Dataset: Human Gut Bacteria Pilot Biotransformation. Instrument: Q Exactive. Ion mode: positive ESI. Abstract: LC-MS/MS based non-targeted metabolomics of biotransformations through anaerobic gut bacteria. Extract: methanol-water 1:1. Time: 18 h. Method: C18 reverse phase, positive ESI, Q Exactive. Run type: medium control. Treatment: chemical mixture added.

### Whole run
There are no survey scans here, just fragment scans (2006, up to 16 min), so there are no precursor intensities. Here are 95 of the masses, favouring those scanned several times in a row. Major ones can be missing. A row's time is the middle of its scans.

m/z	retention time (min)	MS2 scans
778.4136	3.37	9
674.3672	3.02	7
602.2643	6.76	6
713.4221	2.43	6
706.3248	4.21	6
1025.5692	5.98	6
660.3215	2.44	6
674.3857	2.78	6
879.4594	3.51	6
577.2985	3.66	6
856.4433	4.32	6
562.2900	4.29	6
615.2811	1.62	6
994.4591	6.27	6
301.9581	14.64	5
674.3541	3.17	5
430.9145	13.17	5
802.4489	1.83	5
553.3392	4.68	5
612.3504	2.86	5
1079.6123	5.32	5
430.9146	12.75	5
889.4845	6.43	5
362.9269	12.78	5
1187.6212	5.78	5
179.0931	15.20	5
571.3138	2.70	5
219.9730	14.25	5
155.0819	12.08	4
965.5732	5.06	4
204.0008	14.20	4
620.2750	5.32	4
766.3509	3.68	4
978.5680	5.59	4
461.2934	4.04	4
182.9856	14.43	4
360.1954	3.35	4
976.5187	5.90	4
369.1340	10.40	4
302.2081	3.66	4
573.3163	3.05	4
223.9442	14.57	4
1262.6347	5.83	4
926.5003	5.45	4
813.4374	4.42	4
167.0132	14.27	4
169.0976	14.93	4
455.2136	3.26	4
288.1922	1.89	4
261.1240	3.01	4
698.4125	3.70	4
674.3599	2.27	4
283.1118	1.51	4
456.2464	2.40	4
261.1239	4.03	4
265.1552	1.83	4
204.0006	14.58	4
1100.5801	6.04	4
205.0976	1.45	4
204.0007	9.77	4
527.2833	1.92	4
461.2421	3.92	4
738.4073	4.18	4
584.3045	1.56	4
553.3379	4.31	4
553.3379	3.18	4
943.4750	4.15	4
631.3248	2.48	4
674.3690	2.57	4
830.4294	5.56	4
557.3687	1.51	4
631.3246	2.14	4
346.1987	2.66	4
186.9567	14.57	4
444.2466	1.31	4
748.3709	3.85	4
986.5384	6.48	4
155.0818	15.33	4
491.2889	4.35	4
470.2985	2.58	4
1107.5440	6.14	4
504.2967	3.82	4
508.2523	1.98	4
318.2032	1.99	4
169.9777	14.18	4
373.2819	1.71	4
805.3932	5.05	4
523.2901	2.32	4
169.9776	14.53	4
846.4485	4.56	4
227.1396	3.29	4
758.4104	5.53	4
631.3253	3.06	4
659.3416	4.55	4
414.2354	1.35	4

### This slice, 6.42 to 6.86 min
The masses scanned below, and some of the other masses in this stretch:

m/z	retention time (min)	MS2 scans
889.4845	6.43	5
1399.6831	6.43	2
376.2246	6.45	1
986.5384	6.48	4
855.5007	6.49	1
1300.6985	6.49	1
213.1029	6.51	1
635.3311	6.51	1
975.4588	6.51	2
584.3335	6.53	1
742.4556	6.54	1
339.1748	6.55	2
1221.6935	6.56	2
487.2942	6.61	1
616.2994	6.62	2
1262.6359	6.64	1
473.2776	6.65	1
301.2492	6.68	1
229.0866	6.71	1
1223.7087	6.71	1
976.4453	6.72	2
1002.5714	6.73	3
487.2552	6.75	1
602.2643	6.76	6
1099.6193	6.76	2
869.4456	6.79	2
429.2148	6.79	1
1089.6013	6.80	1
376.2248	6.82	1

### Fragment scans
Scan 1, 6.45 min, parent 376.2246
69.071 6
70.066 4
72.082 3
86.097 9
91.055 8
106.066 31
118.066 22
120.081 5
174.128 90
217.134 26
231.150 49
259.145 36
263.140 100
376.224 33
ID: Tentative composition C20H30N3O4+. Likely class: Carboxylic acids and derivatives.
Annotated peaks:
376.224 C20H30N3O4+ (precursor)
263.140 C14H19N2O3+
259.145 C15H19N2O2+
231.150 C14H19N2O+
217.134 C13H17N2O+
174.128 C12H16N+
120.081 C8H10N+
118.066 C8H8N+
106.066 C7H8N+
91.055 C7H7+
86.097 C5H12N+
69.071 C5H9+

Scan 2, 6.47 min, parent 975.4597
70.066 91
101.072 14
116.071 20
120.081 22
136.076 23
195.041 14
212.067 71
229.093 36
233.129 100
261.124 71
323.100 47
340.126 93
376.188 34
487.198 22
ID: Tentative composition C47H63N10O13+.
Annotated peaks:
323.100 C13H15N4O6+
261.124 C14H17N2O3+
233.129 C13H17N2O2+
212.067 C8H10N3O4+
195.041 C8H7N2O4+
136.076 C8H10NO+
120.081 C8H10N+
116.071 C5H10NO2+
101.072 C4H9N2O+
70.066 C4H8N+

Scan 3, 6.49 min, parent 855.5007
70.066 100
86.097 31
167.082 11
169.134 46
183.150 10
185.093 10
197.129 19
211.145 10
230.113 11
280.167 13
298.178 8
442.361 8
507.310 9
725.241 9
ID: Small ions: 169.134 C9H17N2O+, 167.082 C8H11N2O2+.

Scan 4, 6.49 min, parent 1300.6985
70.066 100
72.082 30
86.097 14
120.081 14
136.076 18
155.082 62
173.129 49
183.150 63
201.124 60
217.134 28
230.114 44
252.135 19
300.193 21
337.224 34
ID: Tentative composition C64H94N13O16+.
Annotated peaks:
337.224 C17H29N4O3+
300.193 C14H26N3O4+
252.135 C12H18N3O3+
230.114 C9H16N3O4+
217.134 C13H17N2O+
201.124 C9H17N2O3+
183.150 C10H19N2O+
173.129 C8H17N2O2+
155.082 C7H11N2O2+
136.076 C8H10NO+
120.081 C8H10N+
86.097 C5H12N+
72.082 C4H10N+
70.066 C4H8N+

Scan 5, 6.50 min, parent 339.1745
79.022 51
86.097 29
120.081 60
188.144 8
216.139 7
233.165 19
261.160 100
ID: Small ions: 120.081 C8H10N+, 86.097 C5H12N+. Possible markers: 120.081 (phenylalanine immonium), 86.097 (leucine or isoleucine immonium).

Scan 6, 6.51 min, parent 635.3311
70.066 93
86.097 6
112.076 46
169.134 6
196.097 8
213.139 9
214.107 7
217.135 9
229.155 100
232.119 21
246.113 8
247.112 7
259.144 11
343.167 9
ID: Ion C31H47N4O10+, likely [M+H]+ of C31H46N4O10; structure open.
Annotated peaks:
343.167 C19H23N2O4+
259.144 C15H19N2O2+
246.113 C14H16NO3+
232.119 C10H18NO5+
229.155 C11H21N2O3+
214.107 C10H16NO4+
213.139 C14H17N2+
196.097 C10H14NO3+
169.134 C9H17N2O+
112.076 C6H10NO+
86.097 C5H12N+
70.066 C4H8N+

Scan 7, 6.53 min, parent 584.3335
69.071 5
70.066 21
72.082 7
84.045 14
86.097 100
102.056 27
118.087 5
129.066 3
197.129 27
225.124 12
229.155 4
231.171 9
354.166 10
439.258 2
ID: Ion C27H46N5O9+, likely [M+H]+ of C27H45N5O9; structure open.
Annotated peaks:
231.171 C11H23N2O3+
225.124 C11H17N2O3+
197.129 C10H17N2O2+
118.087 C5H12NO2+
102.056 C4H8NO2+
86.097 C5H12N+
84.045 C4H6NO+
72.082 C4H10N+
70.066 C4H8N+
69.071 C5H9+
Structure candidates for C27H45N5O9 [M+H]+, most likely first:
CCC(C)C(NC(=O)C1CCC(=O)N1)C(=O)NC(CCC(=O)O)C(=O)NC(C(=O)NC(C(=O)O)C(C)C)C(C)CC (in silico) 0.15
something else 0.85

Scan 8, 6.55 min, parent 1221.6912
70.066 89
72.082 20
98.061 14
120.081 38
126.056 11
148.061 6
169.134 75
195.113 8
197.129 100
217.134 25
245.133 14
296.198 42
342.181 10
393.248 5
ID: Small ions: 169.134 C9H17N2O+, 148.061 C5H10NO4+, 126.056 C6H8NO2+, 120.081 C8H10N+, 98.061 C5H8NO+, 72.082 C4H10N+. Possible markers: 120.081 (phenylalanine immonium).

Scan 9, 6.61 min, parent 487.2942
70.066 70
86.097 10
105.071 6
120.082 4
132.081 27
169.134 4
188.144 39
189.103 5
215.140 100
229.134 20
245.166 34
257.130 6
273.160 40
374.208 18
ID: Ion C26H39N4O5+, likely [M+H]+ of C26H38N4O5; structure open.
Annotated peaks:
374.208 C20H28N3O4+
273.160 C16H21N2O2+
257.130 C15H17N2O2+
245.166 C15H21N2O+
229.134 C14H17N2O+
215.140 C10H19N2O3+
189.103 C11H13N2O+
188.144 C13H18N+
169.134 C9H17N2O+
132.081 C9H10N+
105.071 C8H9+
86.097 C5H12N+
70.066 C4H8N+

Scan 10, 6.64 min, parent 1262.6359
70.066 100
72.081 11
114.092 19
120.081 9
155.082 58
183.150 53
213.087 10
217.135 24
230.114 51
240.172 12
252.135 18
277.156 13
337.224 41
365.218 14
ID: Small ions: 155.082 C7H11N2O2+, 120.081 C8H10N+, 114.092 C6H12NO+, 72.081 C4H10N+.

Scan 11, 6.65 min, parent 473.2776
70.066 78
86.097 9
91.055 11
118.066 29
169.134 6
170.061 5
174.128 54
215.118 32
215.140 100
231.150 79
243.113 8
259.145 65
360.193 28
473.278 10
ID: Tentative composition C25H37N4O5+.
Annotated peaks:
473.278 C25H37N4O5+ (precursor)
360.193 C19H26N3O4+
259.145 C15H19N2O2+
243.113 C14H15N2O2+
231.150 C14H19N2O+
215.140 C10H19N2O3+
215.118 C13H15N2O+
174.128 C12H16N+
170.061 C11H8NO+
169.134 C9H17N2O+
118.066 C8H8N+
91.055 C7H7+
86.097 C5H12N+
70.066 C4H8N+

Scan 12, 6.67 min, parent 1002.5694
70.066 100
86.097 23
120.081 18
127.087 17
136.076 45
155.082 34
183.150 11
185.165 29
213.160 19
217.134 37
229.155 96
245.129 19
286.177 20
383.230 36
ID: Tentative composition C52H76N9O11+.
Annotated peaks:
286.177 C13H24N3O4+
245.129 C14H17N2O2+
229.155 C11H21N2O3+
217.134 C13H17N2O+
213.160 C11H21N2O2+
185.165 C10H21N2O+
183.150 C10H19N2O+
155.082 C7H11N2O2+
136.076 C8H10NO+
127.087 C6H11N2O+
120.081 C8H10N+
86.097 C5H12N+
70.066 C4H8N+

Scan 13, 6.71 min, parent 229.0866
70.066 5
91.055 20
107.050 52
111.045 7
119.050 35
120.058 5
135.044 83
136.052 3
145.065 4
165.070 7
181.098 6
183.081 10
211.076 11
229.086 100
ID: [M+H]+ of C14H12O3, probably O=C1C=C(C=Cc2ccc(O)cc2)C=C(O)C1. Likely class: Stilbenes.
Annotated peaks:
229.086 C14H13O3+ (precursor)
211.076 C14H11O2+ (loss of H2O)
183.081 C13H11O+ (loss of CH2O2)
165.070 C13H9+ (loss of CH2O2 + H2O)
145.065 C10H9O+ (loss of C4H4O2)
135.044 C8H7O2+ from *C=CC1=CC(=O)CC(O)=C1
119.050 C8H7O+ from *C=Cc1ccc(O)cc1
111.045 C6H7O2+ from *C1=CC(=O)CC(O)=C1
107.050 C7H7O+
91.055 C7H7+ benzyl/tropylium
Structure candidates for C14H12O3 [M+H]+, most likely first:
O=C1C=C(C=Cc2ccc(O)cc2)C=C(O)C1 0.75
something else 0.25

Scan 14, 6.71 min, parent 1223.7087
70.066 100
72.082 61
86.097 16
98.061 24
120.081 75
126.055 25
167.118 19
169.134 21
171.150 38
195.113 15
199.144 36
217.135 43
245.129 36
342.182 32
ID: Tentative composition C60H95N12O15+.
Annotated peaks:
342.182 C19H24N3O3+
245.129 C14H17N2O2+
217.135 C13H17N2O+
199.144 C10H19N2O2+
195.113 C10H15N2O2+
171.150 C9H19N2O+
169.134 C9H17N2O+
167.118 C9H15N2O+
126.055 C6H8NO2+
120.081 C8H10N+
98.061 C5H8NO+
86.097 C5H12N+
72.082 C4H10N+
70.066 C4H8N+

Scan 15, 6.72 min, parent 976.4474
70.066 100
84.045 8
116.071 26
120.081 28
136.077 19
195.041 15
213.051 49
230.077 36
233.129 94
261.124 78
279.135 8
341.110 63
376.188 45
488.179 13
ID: Tentative composition C47H62N9O14+.
Annotated peaks:
341.110 C13H17N4O7+
261.124 C14H17N2O3+
233.129 C13H17N2O2+
230.077 C8H12N3O5+
213.051 C8H9N2O5+
136.077 C8H10NO+
120.081 C8H10N+
116.071 C5H10NO2+
84.045 C4H6NO+
70.066 C4H8N+

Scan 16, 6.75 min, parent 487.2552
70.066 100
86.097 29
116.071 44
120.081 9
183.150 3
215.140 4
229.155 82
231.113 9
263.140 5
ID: Tentative composition C25H35N4O6+.
Annotated peaks:
263.140 C14H19N2O3+
231.113 C13H15N2O2+
229.155 C11H21N2O3+
215.140 C10H19N2O3+
120.081 C8H10N+
116.071 C5H10NO2+
86.097 C5H12N+
70.066 C4H8N+
Structure candidates for C25H34N4O6 [M+H]+, most likely first:
CC(C)CC(NC(=O)C(Cc1ccccc1)NC(=O)C1CCC(=O)N1)C(=O)N1CCCC1C(=O)O (in silico) 0.14
something else 0.86

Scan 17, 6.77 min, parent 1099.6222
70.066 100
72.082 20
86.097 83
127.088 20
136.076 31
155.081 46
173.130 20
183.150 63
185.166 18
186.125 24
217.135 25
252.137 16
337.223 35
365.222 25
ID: Tentative composition C57H83N10O12+.
Annotated peaks:
252.137 C14H20O4+•
217.135 C13H17N2O+
186.125 C8H16N3O2+
185.166 C10H21N2O+
183.150 C10H19N2O+
173.130 C8H17N2O2+
155.081 C7H11N2O2+
136.076 C8H10NO+
127.088 C6H11N2O+
86.097 C5H12N+
72.082 C4H10N+
70.066 C4H8N+

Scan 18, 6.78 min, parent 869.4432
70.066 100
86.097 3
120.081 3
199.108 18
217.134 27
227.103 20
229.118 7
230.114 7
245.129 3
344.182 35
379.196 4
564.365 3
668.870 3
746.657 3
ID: Ion C42H61N8O12+, likely [M+H]+ of C42H60N8O12; structure open.
Annotated peaks:
344.182 C15H26N3O6+
230.114 C9H16N3O4+
229.118 C10H17N2O4+
227.103 C10H15N2O4+
217.134 C13H17N2O+
199.108 C9H15N2O3+
70.066 C4H8N+

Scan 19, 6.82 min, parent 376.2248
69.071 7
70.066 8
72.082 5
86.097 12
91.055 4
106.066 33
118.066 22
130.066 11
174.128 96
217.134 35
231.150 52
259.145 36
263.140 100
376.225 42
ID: Tentative composition C20H30N3O4+. Likely class: Carboxylic acids and derivatives.
Annotated peaks:
376.225 C20H30N3O4+ (precursor)
263.140 C14H19N2O3+
259.145 C15H19N2O2+
231.150 C14H19N2O+
217.134 C13H17N2O+
174.128 C12H16N+
130.066 C9H8N+
118.066 C8H8N+
106.066 C7H8N+
86.097 C5H12N+
72.082 C4H10N+
70.066 C4H8N+
69.071 C5H9+

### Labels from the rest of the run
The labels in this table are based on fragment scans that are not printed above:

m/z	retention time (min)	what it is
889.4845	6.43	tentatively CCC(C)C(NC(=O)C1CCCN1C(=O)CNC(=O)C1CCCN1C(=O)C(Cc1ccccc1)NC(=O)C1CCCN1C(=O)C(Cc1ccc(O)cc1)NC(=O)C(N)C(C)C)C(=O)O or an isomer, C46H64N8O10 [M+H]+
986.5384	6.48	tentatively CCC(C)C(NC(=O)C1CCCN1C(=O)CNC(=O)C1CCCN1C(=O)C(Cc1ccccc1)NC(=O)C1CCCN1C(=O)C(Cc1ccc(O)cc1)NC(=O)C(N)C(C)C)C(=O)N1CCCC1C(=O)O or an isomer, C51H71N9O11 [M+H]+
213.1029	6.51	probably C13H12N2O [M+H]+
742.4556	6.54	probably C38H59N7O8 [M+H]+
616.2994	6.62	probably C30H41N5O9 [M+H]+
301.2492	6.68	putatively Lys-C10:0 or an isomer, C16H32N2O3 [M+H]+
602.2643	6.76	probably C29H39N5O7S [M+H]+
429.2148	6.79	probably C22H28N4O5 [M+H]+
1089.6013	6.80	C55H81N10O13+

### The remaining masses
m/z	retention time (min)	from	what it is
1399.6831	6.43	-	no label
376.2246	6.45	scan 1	tentatively C20H30N3O4+
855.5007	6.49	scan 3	no label
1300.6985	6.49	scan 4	tentatively C64H94N13O16+
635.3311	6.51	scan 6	probably C31H46N4O10 [M+H]+
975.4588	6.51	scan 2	tentatively C47H63N10O13+
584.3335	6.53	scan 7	probably C27H45N5O9 [M+H]+
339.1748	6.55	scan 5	no label
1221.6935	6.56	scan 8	no label
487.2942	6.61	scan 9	probably C26H38N4O5 [M+H]+
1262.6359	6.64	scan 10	no label
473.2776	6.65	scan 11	tentatively C25H37N4O5+
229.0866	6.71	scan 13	likely O=C1C=C(C=Cc2ccc(O)cc2)C=C(O)C1, C14H12O3 [M+H]+
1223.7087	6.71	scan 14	tentatively C60H95N12O15+
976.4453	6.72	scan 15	tentatively C47H62N9O14+
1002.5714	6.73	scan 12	tentatively C52H76N9O11+
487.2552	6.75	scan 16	tentatively C25H35N4O6+
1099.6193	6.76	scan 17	tentatively C57H83N10O12+
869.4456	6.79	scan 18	probably C42H60N8O12 [M+H]+
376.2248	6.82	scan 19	tentatively C20H30N3O4+